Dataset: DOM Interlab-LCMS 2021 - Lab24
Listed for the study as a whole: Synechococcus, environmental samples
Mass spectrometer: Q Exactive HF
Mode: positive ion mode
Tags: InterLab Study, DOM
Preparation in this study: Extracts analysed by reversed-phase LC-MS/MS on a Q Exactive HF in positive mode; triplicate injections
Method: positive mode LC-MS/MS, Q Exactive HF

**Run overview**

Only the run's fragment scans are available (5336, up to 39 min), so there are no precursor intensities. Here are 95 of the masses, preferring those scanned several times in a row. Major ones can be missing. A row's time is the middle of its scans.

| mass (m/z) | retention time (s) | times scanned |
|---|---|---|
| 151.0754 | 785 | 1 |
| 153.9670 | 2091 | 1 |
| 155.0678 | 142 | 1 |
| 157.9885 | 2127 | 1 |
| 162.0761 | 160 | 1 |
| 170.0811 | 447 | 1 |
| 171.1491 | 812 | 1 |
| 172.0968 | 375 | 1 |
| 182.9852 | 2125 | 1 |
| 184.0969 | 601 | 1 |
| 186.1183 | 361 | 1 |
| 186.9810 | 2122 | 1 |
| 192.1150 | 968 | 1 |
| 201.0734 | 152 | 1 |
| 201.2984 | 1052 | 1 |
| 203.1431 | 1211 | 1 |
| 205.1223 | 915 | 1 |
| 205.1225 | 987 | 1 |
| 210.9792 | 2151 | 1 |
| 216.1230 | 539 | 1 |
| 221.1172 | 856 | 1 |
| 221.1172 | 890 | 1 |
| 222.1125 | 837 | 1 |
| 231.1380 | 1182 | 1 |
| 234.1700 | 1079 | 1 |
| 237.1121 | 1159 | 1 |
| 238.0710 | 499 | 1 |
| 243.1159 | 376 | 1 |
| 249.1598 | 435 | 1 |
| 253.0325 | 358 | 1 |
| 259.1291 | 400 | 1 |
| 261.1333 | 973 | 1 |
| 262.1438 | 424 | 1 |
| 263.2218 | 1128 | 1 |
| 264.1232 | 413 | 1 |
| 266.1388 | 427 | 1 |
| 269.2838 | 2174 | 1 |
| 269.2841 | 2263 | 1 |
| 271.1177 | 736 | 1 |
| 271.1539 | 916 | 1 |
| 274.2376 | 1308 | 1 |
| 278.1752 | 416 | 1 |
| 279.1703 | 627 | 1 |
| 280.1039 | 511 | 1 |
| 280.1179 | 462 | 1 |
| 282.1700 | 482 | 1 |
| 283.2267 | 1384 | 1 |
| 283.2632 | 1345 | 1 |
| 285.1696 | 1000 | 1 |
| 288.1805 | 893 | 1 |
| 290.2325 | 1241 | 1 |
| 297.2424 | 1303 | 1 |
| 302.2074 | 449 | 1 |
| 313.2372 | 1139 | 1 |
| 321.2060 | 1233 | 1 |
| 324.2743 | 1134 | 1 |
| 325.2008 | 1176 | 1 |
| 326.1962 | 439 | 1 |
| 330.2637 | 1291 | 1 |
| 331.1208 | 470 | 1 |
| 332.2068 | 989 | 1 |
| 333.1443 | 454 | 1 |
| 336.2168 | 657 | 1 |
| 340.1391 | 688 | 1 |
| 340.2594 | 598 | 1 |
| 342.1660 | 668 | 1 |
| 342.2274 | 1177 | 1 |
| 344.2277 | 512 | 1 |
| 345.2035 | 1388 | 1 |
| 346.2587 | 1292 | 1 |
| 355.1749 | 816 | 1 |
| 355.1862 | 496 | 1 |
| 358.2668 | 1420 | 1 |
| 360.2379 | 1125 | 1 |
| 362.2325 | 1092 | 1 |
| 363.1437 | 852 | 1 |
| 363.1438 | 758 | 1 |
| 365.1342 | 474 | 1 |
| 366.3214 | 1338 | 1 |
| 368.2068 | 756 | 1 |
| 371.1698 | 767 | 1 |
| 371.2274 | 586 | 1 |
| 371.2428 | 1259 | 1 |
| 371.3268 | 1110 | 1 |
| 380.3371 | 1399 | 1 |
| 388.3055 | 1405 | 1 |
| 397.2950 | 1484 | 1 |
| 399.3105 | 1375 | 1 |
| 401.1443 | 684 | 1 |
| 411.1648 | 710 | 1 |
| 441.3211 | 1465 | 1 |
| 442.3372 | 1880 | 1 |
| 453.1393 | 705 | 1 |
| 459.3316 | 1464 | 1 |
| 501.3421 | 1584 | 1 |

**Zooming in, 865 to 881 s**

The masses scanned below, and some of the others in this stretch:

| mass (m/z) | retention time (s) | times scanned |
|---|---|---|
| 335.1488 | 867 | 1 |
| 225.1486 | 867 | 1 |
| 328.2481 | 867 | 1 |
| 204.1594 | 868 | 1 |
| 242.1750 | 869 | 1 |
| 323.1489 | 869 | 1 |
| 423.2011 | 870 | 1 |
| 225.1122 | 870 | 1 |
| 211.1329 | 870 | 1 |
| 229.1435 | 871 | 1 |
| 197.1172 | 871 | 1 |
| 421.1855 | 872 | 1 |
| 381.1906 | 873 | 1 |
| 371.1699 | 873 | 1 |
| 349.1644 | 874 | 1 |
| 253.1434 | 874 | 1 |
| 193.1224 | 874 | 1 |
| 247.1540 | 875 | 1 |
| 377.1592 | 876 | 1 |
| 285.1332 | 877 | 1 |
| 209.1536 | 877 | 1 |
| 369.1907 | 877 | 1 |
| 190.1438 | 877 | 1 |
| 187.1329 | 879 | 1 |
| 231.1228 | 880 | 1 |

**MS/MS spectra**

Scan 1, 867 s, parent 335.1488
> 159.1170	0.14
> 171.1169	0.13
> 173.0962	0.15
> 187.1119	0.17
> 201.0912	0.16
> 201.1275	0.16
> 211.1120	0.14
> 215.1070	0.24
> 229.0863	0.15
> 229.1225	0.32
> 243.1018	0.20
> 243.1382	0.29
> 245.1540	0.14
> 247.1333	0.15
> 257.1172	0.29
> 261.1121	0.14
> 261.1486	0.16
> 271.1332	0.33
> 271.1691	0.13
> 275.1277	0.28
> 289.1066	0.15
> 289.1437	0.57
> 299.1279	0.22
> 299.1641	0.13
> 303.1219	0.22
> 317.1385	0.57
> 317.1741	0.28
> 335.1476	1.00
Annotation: The ion is C18H23O6+.
Fragment ions: 159.1170: C12H15+; 171.1169: C13H15+; 173.0962: C12H13O+; 187.1119: C13H15O+; 201.0912: C13H13O2+; 201.1275: C14H17O+; 211.1120: C15H15O+; 215.1070: C14H15O2+; 229.0863: C14H13O3+; 229.1225: C15H17O2+; 243.1018: C15H15O3+ loss of C3H8O3; 243.1382: C16H19O2+ loss of C2H4O4; 245.1540: C16H21O2+ loss of C2H2O4; 247.1333: C15H19O3+ loss of C3H4O3; 257.1172: C16H17O3+ loss of C2H6O3; 261.1121: C15H17O4+ loss of C3H6O2; 261.1486: C16H21O3+ loss of C2H2O3; 271.1332: C17H19O3+ loss of CH2O2 + H2O; 275.1277: C16H19O4+ loss of C2H4O2; 289.1066: C16H17O5+ loss of C2H6O; 289.1437: C17H21O4+ loss of CH2O2; 299.1279: C18H19O4+ loss of 2 H2O; 317.1385: C18H21O5+ loss of H2O; 335.1476: precursor

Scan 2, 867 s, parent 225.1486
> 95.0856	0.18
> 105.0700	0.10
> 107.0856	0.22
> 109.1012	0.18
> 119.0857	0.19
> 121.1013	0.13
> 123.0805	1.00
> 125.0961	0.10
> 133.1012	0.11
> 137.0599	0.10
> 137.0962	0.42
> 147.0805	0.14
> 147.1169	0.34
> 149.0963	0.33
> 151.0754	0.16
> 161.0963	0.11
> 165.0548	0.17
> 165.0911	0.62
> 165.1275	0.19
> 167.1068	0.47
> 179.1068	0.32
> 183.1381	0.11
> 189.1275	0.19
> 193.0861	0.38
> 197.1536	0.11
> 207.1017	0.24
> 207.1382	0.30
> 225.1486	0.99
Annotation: The ion is C13H21O3+.
Fragment ions: 95.0856: C7H11+; 105.0700: C8H9+; 107.0856: C8H11+; 109.1012: C8H13+; 119.0857: C9H11+; 121.1013: C9H13+; 123.0805: C8H11O+; 125.0961: C8H13O+; 133.1012: C10H13+ loss of C3H8O3; 137.0599: C8H9O2+ loss of C5H12O; 137.0962: C9H13O+ loss of C4H8O2; 147.0805: C10H11O+; 147.1169: C11H15+ loss of C2H6O3; 149.0963: C10H13O+ loss of C3H8O2; 151.0754: C9H11O2+ loss of C4H10O; 161.0963: C11H13O+; 165.0911: C10H13O2+ loss of C3H8O; 165.1275: C11H17O+ loss of C2H4O2; 167.1068: C10H15O2+ loss of C3H6O; 179.1068: C11H15O2+ loss of C2H6O; 183.1381: C11H19O2+ loss of C2H2O; 189.1275: C13H17O+ loss of 2 H2O; 197.1536: C12H21O2+ loss of CO; 207.1382: C13H19O2+ loss of H2O; 225.1486: precursor

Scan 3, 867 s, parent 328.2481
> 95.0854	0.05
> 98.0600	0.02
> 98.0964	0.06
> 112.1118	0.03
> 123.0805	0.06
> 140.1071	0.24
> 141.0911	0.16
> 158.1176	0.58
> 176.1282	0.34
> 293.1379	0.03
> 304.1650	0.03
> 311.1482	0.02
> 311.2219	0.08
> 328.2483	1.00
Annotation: C18H33NO4, [M+H]+: CC(C)CC1NC(=O)CCCCCCCC(C)OC(=O)CC1O or an isomer (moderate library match).
Fragment ions: 112.1118: C7H14N+; 123.0805: C8H11O+; 140.1071: C8H14NO+; 158.1176: C8H16NO2+; 176.1282: C8H18NO3+; 328.2483: precursor

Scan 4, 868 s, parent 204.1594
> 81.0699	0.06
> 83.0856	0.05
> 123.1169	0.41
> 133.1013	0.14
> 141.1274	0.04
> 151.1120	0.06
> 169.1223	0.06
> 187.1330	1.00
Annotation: The ion is C10H22NO3+.
Fragment ions: 81.0699: C6H9+; 83.0856: C6H11+; 123.1169: C9H15+; 133.1013: C10H13+; 141.1274: C9H17O+ loss of CH5NO2; 151.1120: C10H15O+ loss of 2 H2O + NH3; 169.1223: C10H17O2+ loss of H2O + NH3; 187.1330: C10H19O3+ loss of NH3

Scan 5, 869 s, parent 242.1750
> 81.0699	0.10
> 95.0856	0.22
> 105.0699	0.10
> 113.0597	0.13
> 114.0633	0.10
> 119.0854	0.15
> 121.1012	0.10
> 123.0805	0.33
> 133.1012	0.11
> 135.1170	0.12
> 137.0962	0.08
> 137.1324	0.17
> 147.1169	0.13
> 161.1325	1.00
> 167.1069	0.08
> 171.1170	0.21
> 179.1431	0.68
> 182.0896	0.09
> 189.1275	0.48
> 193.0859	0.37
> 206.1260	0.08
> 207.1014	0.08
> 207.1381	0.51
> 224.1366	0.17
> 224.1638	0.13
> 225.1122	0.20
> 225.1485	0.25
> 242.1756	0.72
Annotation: The ion is C13H24NO3+.
Fragment ions: 81.0699: C6H9+; 95.0856: C7H11+; 105.0699: C8H9+; 113.0597: C6H9O2+; 119.0854: C9H11+; 121.1012: C9H13+; 123.0805: C8H11O+; 133.1012: C10H13+; 135.1170: C10H15+; 137.0962: C9H13O+; 137.1324: C10H17+; 147.1169: C11H15+; 161.1325: C12H17+; 167.1069: C10H15O2+ loss of C3H9NO; 171.1170: C13H15+; 179.1431: C12H19O+ loss of CH5NO2; 189.1275: C13H17O+ loss of 2 H2O + NH3; 207.1381: C13H19O2+ loss of H2O + NH3; 224.1638: C13H22NO2+ loss of H2O; 225.1485: C13H21O3+ loss of NH3; 242.1756: precursor

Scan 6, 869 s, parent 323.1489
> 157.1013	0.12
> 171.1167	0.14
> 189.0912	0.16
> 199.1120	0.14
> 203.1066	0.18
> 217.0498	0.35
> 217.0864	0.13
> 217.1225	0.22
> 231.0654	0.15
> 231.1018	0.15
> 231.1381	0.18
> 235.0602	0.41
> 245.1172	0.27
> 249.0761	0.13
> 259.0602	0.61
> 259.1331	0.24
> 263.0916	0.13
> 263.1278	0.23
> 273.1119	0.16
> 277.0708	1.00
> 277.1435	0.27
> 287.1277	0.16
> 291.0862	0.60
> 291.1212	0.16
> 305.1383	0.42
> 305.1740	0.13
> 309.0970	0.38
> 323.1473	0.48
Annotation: Likely formula C17H22O6 ([M+H]+, ion C17H23O6+).
Fragment ions: 157.1013: C12H13+; 171.1167: C13H15+; 189.0912: C12H13O2+; 199.1120: C14H15O+; 203.1066: C13H15O2+; 217.0864: C13H13O3+; 217.1225: C14H17O2+; 231.1018: C14H15O3+ loss of C3H8O3; 231.1381: C15H19O2+ loss of C2H4O4; 235.0602: C12H11O5+ loss of C5H12O; 245.1172: C15H17O3+ loss of C2H6O3; 249.0761: C13H13O5+ loss of C4H10O; 259.1331: C16H19O3+ loss of CH2O2 + H2O; 263.0916: C14H15O5+ loss of C3H8O; 263.1278: C15H19O4+ loss of C2H4O2; 273.1119: C16H17O4+; 277.1435: C16H21O4+ loss of CH2O2; 287.1277: C17H19O4+ loss of 2 H2O; 305.1383: C17H21O5+ loss of H2O; 323.1473: precursor

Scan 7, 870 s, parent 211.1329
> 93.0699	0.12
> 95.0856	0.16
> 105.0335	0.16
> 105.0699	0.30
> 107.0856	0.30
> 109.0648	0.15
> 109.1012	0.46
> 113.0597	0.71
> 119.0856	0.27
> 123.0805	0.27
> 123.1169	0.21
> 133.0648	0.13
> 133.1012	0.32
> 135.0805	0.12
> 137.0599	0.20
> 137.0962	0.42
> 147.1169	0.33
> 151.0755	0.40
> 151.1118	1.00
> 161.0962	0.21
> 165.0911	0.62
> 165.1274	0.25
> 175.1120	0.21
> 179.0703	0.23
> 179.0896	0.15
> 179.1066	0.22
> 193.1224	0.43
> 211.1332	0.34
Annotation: The ion is C12H19O3+.
Fragment ions: 93.0699: C7H9+; 95.0856: C7H11+; 105.0335: C7H5O+; 105.0699: C8H9+; 107.0856: C8H11+; 109.0648: C7H9O+; 109.1012: C8H13+; 113.0597: C6H9O2+ loss of C6H10O; 119.0856: C9H11+ loss of C3H8O3; 123.0805: C8H11O+ loss of C4H8O2; 123.1169: C9H15+ loss of C3H4O3; 133.0648: C9H9O+; 133.1012: C10H13+ loss of C2H6O3; 135.0805: C9H11O+ loss of C3H8O2; 137.0599: C8H9O2+ loss of C4H10O; 137.0962: C9H13O+ loss of C3H6O2; 147.1169: C11H15+ loss of CH2O2 + H2O; 151.0755: C9H11O2+ loss of C3H8O; 151.1118: C10H15O+ loss of C2H4O2; 161.0962: C11H13O+; 165.0911: C10H13O2+ loss of C2H6O; 165.1274: C11H17O+ loss of CH2O2; 175.1120: C12H15O+ loss of 2 H2O; 179.1066: C11H15O2+ loss of CH4O; 193.1224: C12H17O2+ loss of H2O; 211.1332: precursor

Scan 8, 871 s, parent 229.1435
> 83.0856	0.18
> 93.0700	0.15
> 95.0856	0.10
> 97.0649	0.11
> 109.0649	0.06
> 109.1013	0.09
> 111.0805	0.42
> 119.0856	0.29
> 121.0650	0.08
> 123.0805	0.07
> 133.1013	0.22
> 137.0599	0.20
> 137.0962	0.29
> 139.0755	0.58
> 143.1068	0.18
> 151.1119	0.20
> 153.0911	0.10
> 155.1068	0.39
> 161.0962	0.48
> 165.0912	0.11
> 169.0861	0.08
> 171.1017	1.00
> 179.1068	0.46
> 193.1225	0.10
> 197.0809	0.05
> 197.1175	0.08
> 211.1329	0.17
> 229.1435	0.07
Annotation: The ion is C12H21O4+.
Fragment ions: 83.0856: C6H11+; 93.0700: C7H9+; 95.0856: C7H11+; 97.0649: C6H9O+; 109.0649: C7H9O+; 109.1013: C8H13+; 111.0805: C7H11O+; 119.0856: C9H11+; 121.0650: C8H9O+; 123.0805: C8H11O+; 133.1013: C10H13+; 137.0962: C9H13O+ loss of C3H8O3; 139.0755: C8H11O2+ loss of C4H10O2; 143.1068: C8H15O2+ loss of C4H6O2; 151.1119: C10H15O+ loss of C2H6O3; 153.0911: C9H13O2+ loss of C3H8O2; 155.1068: C9H15O2+ loss of C3H6O2; 161.0962: C11H13O+; 165.0912: C10H13O2+; 169.0861: C9H13O3+ loss of C3H8O; 171.1017: C9H15O3+ loss of C3H6O; 179.1068: C11H15O2+; 193.1225: C12H17O2+ loss of 2 H2O; 197.1175: C11H17O3+ loss of CH4O; 211.1329: C12H19O3+ loss of H2O; 229.1435: precursor

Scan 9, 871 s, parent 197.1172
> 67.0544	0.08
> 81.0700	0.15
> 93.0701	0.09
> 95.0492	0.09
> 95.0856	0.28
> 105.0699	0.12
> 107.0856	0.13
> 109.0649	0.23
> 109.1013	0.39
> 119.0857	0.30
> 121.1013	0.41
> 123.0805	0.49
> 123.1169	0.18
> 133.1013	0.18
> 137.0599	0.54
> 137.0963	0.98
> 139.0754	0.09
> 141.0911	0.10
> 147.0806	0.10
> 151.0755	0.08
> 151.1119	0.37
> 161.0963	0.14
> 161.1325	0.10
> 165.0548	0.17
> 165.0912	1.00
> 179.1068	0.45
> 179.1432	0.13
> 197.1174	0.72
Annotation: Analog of Methyl jasmonate (CCC=CCC1C(=O)CCC1CC(=O)OC); mass difference -28.0313, -C2H4. Ion C11H17O3+, neutral C11H16O3. Treat the relationship as a lead only.
Fragment ions: 67.0544: C5H7+; 81.0700: C6H9+; 93.0701: C7H9+; 95.0492: C6H7O+; 95.0856: C7H11+; 105.0699: C8H9+ loss of C3H8O3; 107.0856: C8H11+ loss of C3H6O3; 109.0649: C7H9O+ loss of C4H8O2; 109.1013: C8H13+ loss of C3H4O3; 119.0857: C9H11+ loss of C2H6O3; 121.1013: C9H13+ loss of C2H4O3; 123.0805: C8H11O+ loss of C3H6O2; 123.1169: C9H15+ loss of C2H2O3; 133.1013: C10H13+ loss of CH2O2 + H2O; 137.0599: C8H9O2+ loss of C3H8O; 137.0963: C9H13O+ loss of C2H4O2; 147.0806: C10H11O+; 151.0755: C9H11O2+ loss of C2H6O; 151.1119: C10H15O+ loss of CH2O2; 161.0963: C11H13O+ loss of 2 H2O; 165.0912: C10H13O2+ loss of CH4O; 179.1068: C11H15O2+ loss of H2O; 197.1174: precursor

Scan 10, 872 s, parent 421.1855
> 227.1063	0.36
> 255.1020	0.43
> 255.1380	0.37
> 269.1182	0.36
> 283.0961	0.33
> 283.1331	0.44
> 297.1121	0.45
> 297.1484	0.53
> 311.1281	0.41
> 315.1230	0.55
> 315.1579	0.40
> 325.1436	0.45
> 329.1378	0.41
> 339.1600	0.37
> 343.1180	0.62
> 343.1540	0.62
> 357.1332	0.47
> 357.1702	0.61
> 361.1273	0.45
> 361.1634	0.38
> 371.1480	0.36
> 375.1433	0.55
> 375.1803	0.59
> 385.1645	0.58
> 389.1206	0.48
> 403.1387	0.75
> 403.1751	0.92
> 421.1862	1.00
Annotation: Likely formula C22H28O8 ([M+H]+, ion C22H29O8+).
Fragment ions: 227.1063: C15H15O2+; 255.1020: C16H15O3+; 255.1380: C17H19O2+; 269.1182: C17H17O3+; 283.1331: C18H19O3+; 297.1484: C19H21O3+; 311.1281: C19H19O4+; 315.1230: C18H19O5+; 325.1436: C20H21O4+; 329.1378: C19H21O5+ loss of C3H8O3; 339.1600: C21H23O4+; 343.1180: C19H19O6+; 343.1540: C20H23O5+ loss of C2H6O3; 357.1332: C20H21O6+; 357.1702: C21H25O5+ loss of CH2O2 + H2O; 375.1433: C20H23O7+ loss of C2H6O; 375.1803: C21H27O6+ loss of CH2O2; 385.1645: C22H25O6+ loss of 2 H2O; 403.1751: C22H27O7+ loss of H2O; 421.1862: precursor

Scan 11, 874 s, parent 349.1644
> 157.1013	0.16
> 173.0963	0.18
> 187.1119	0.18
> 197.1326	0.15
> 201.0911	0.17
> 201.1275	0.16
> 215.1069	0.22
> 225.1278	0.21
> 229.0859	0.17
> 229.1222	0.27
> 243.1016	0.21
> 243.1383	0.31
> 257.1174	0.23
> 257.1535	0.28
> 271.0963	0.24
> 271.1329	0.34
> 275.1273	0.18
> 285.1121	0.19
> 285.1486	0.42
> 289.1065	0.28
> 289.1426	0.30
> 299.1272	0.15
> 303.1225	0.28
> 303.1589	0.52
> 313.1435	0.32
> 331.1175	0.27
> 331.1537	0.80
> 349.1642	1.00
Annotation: Likely formula C19H24O6 ([M+H]+, ion C19H25O6+).
Fragment ions: 157.1013: C12H13+; 173.0963: C12H13O+; 187.1119: C13H15O+; 197.1326: C15H17+; 201.0911: C13H13O2+; 201.1275: C14H17O+; 215.1069: C14H15O2+; 225.1278: C16H17O+; 229.0859: C14H13O3+; 229.1222: C15H17O2+; 243.1016: C15H15O3+; 243.1383: C16H19O2+; 257.1174: C16H17O3+ loss of C3H8O3; 257.1535: C17H21O2+ loss of C2H4O4; 271.0963: C16H15O4+; 271.1329: C17H19O3+ loss of C2H6O3; 275.1273: C16H19O4+ loss of C3H6O2; 285.1121: C17H17O4+; 285.1486: C18H21O3+ loss of CH2O2 + H2O; 289.1065: C16H17O5+ loss of C3H8O; 299.1272: C18H19O4+; 303.1225: C17H19O5+ loss of C2H6O; 303.1589: C18H23O4+ loss of CH2O2; 313.1435: C19H21O4+ loss of 2 H2O; 331.1537: C19H23O5+ loss of H2O; 349.1642: precursor

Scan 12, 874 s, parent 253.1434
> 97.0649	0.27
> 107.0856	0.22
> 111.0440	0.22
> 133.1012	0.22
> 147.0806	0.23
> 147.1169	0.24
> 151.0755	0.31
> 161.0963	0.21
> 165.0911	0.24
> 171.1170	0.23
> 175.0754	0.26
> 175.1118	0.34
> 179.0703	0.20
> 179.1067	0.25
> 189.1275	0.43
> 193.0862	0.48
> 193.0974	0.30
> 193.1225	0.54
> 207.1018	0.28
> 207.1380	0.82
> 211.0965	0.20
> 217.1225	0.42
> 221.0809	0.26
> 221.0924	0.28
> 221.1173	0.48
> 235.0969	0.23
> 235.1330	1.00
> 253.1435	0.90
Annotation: Likely formula C14H20O4 ([M+H]+, ion C14H21O4+).
Fragment ions: 97.0649: C6H9O+; 107.0856: C8H11+; 111.0440: C6H7O2+; 133.1012: C10H13+; 147.0806: C10H11O+; 147.1169: C11H15+; 151.0755: C9H11O2+; 161.0963: C11H13O+ loss of C3H8O3; 165.0911: C10H13O2+ loss of C4H8O2; 171.1170: C13H15+; 175.0754: C11H11O2+; 175.1118: C12H15O+ loss of C2H6O3; 179.0703: C10H11O3+ loss of C4H10O; 179.1067: C11H15O2+ loss of C3H6O2; 189.1275: C13H17O+ loss of CH2O2 + H2O; 193.0862: C11H13O3+ loss of C3H8O; 193.1225: C12H17O2+ loss of C2H4O2; 207.1018: C12H15O3+ loss of C2H6O; 207.1380: C13H19O2+ loss of CH2O2; 211.0965: C11H15O4+ loss of C3H6; 217.1225: C14H17O2+ loss of 2 H2O; 221.1173: C13H17O3+ loss of CH4O; 235.1330: C14H19O3+ loss of H2O; 253.1435: precursor

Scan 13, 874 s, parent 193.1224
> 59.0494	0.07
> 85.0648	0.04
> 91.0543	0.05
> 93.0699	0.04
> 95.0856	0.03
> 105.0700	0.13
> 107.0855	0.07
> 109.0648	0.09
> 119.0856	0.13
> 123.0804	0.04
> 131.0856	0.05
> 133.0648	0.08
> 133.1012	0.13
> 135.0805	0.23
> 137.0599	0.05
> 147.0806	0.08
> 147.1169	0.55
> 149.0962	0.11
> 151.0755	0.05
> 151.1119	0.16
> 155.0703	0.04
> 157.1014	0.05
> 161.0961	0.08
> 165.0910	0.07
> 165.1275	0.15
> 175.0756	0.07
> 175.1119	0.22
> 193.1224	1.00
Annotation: The ion is C12H17O2+.
Fragment ions: 59.0494: C3H7O+; 85.0648: C5H9O+; 91.0543: C7H7+; 93.0699: C7H9+; 95.0856: C7H11+ loss of C5H6O2; 105.0700: C8H9+ loss of C4H8O2; 107.0855: C8H11+ loss of C4H6O2; 109.0648: C7H9O+ loss of C5H8O; 119.0856: C9H11+ loss of C3H6O2; 123.0804: C8H11O+ loss of C4H6O; 131.0856: C10H11+ loss of C2H6O2; 133.0648: C9H9O+ loss of C3H8O; 133.1012: C10H13+ loss of C2H4O2; 135.0805: C9H11O+ loss of C3H6O; 137.0599: C8H9O2+ loss of C4H8; 147.0806: C10H11O+ loss of C2H6O; 147.1169: C11H15+ loss of CH2O2; 149.0962: C10H13O+ loss of C2H4O; 151.0755: C9H11O2+ loss of C3H6; 151.1119: C10H15O+ loss of C2H2O; 157.1014: C12H13+ loss of 2 H2O; 161.0961: C11H13O+ loss of CH4O; 165.0910: C10H13O2+ loss of C2H4; 165.1275: C11H17O+ loss of CO; 175.1119: C12H15O+ loss of H2O; 193.1224: precursor

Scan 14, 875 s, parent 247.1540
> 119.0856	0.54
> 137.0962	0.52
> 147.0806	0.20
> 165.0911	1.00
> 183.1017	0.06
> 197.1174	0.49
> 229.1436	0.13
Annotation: Likely formula C12H22O5 ([M+H]+, ion C12H23O5+).
Fragment ions: 119.0856: C9H11+; 137.0962: C9H13O+; 147.0806: C10H11O+; 165.0911: C10H13O2+; 183.1017: C10H15O3+; 197.1174: C11H17O3+; 229.1436: C12H21O4+ loss of H2O

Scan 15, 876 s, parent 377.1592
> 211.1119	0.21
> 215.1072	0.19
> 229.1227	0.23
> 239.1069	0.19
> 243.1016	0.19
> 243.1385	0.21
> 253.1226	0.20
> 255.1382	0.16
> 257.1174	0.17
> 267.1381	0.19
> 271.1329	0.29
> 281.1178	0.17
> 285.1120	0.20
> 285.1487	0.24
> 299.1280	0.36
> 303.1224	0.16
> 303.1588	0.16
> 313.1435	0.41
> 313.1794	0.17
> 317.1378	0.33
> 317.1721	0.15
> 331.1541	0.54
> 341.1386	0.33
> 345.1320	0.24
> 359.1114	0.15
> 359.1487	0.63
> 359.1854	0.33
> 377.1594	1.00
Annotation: The ion is C20H25O7+.
Fragment ions: 211.1119: C15H15O+; 215.1072: C14H15O2+; 229.1227: C15H17O2+; 239.1069: C16H15O2+; 243.1016: C15H15O3+; 243.1385: C16H19O2+; 253.1226: C17H17O2+; 255.1382: C17H19O2+; 257.1174: C16H17O3+; 267.1381: C18H19O2+; 271.1329: C17H19O3+; 281.1178: C18H17O3+; 285.1120: C17H17O4+ loss of C3H8O3; 285.1487: C18H21O3+ loss of C2H4O4; 299.1280: C18H19O4+ loss of C2H6O3; 303.1224: C17H19O5+ loss of C3H6O2; 303.1588: C18H23O4+ loss of C2H2O3; 313.1435: C19H21O4+ loss of CH2O2 + H2O; 317.1378: C18H21O5+ loss of C2H4O2; 331.1541: C19H23O5+ loss of CH2O2; 341.1386: C20H21O5+ loss of 2 H2O; 359.1487: C20H23O6+ loss of H2O; 377.1594: precursor

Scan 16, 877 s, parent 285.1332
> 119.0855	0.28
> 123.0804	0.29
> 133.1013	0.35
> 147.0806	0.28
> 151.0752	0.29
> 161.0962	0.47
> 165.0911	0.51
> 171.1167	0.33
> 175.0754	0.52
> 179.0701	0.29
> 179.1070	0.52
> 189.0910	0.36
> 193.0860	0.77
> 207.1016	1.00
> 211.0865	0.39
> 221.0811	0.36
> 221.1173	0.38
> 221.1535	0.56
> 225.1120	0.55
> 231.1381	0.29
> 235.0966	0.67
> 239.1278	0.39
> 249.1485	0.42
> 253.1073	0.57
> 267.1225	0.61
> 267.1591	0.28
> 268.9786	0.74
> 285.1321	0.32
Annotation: Likely formula C14H20O6 ([M+H]+, ion C14H21O6+).
Fragment ions: 119.0855: C9H11+; 123.0804: C8H11O+; 133.1013: C10H13+; 147.0806: C10H11O+; 151.0752: C9H11O2+; 161.0962: C11H13O+; 165.0911: C10H13O2+; 171.1167: C13H15+; 175.0754: C11H11O2+; 179.0701: C10H11O3+; 179.1070: C11H15O2+; 189.0910: C12H13O2+; 193.0860: C11H13O3+ loss of C3H8O3; 207.1016: C12H15O3+ loss of C2H6O3; 221.0811: C12H13O4+; 221.1173: C13H17O3+ loss of CH2O2 + H2O; 225.1120: C12H17O4+ loss of C2H4O2; 235.0966: C13H15O4+; 239.1278: C13H19O4+ loss of CH2O2; 253.1073: C13H17O5+ loss of CH4O; 267.1225: C14H19O5+ loss of H2O; 285.1321: precursor

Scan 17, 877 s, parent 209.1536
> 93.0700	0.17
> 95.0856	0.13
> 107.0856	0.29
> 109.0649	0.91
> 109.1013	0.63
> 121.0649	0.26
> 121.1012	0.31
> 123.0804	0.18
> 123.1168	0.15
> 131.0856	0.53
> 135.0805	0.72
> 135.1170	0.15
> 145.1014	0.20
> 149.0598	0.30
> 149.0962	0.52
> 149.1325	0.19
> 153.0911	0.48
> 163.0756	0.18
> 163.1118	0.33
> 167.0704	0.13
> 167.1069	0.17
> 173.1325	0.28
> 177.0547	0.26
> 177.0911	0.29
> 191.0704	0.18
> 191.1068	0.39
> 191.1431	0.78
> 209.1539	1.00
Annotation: The ion is C13H21O2+.
Fragment ions: 93.0700: C7H9+; 95.0856: C7H11+; 107.0856: C8H11+; 109.0649: C7H9O+; 109.1013: C8H13+; 121.0649: C8H9O+ loss of C5H12O; 121.1012: C9H13+ loss of C4H8O2; 123.0804: C8H11O+ loss of C5H10O; 123.1168: C9H15+ loss of C4H6O2; 131.0856: C10H11+; 135.0805: C9H11O+ loss of C4H10O; 135.1170: C10H15+ loss of C3H6O2; 145.1014: C11H13+; 149.0962: C10H13O+ loss of C3H8O; 149.1325: C11H17+ loss of C2H4O2; 153.0911: C9H13O2+ loss of C4H8; 163.1118: C11H15O+ loss of C2H6O; 167.1069: C10H15O2+ loss of C3H6; 173.1325: C13H17+ loss of 2 H2O; 191.1431: C13H19O+ loss of H2O; 209.1539: precursor

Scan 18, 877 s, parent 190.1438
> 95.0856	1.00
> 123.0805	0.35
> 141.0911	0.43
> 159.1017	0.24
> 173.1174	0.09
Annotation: The ion is C9H20NO3+.
Fragment ions: 95.0856: C7H11+; 123.0805: C8H11O+; 141.0911: C8H13O2+; 159.1017: C8H15O3+ loss of CH5N; 173.1174: C9H17O3+ loss of NH3

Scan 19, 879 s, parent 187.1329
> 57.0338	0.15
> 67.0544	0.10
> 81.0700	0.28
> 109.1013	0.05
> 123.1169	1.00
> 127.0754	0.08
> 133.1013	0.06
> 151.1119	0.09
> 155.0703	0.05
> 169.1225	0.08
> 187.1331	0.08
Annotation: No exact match. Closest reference: 3-hydroxy-8-undecenoic acid, CCC=CCCCCC(O)CC(=O)O ([M+H]+ 201.1485), shifted by -14.0157 (-CH2). Ion C10H19O3+, neutral C10H18O3. Treat the relationship as a lead only.
Fragment ions: 57.0338: C3H5O+; 67.0544: C5H7+; 81.0700: C6H9+; 109.1013: C8H13+ loss of C2H6O3; 123.1169: C9H15+ loss of CH2O2 + H2O; 127.0754: C7H11O2+ loss of C3H8O; 133.1013: C10H13+ loss of 3 H2O; 151.1119: C10H15O+ loss of 2 H2O; 169.1225: C10H17O2+ loss of H2O; 187.1331: precursor

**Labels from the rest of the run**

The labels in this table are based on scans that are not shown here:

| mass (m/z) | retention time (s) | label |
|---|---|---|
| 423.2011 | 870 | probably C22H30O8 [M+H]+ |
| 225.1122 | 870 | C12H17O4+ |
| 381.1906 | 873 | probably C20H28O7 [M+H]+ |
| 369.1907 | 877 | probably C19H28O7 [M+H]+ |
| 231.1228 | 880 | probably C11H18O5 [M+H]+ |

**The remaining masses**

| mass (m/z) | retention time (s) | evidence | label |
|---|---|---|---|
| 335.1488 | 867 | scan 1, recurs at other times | C18H23O6+ (perhaps background, or a peak's tail) |
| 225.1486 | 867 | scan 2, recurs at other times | C13H21O3+ (perhaps background, or a peak's tail) |
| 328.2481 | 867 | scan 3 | tentatively CC(C)CC1NC(=O)CCCCCCCC(C)OC(=O)CC1O or an isomer, C18H33NO4 [M+H]+ |
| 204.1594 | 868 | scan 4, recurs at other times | C10H22NO3+ (perhaps background, or a peak's tail) |
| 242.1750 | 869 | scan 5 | C13H24NO3+ |
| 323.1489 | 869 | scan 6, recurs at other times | probably C17H22O6 [M+H]+ (perhaps background, or a peak's tail) |
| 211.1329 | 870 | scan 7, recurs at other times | C12H19O3+ (perhaps background, or a peak's tail) |
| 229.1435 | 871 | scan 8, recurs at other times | C12H21O4+ (perhaps background, or a peak's tail) |
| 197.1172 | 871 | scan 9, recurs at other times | C11H17O3+ (perhaps background, or a peak's tail) |
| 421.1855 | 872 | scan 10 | probably C22H28O8 [M+H]+ |
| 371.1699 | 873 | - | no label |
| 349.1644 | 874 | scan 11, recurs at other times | probably C19H24O6 [M+H]+ (perhaps background, or a peak's tail) |
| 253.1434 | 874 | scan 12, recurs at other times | probably C14H20O4 [M+H]+ (perhaps background, or a peak's tail) |
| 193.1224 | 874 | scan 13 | C12H17O2+ |
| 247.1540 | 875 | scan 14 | probably C12H22O5 [M+H]+ |
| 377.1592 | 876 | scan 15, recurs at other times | C20H25O7+ (perhaps background, or a peak's tail) |
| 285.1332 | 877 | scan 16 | probably C14H20O6 [M+H]+ |
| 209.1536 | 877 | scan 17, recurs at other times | C13H21O2+ (perhaps background, or a peak's tail) |
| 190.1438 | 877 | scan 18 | C9H20NO3+ |
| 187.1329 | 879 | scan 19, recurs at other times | probably C10H18O3 [M+H]+ (perhaps background, or a peak's tail) |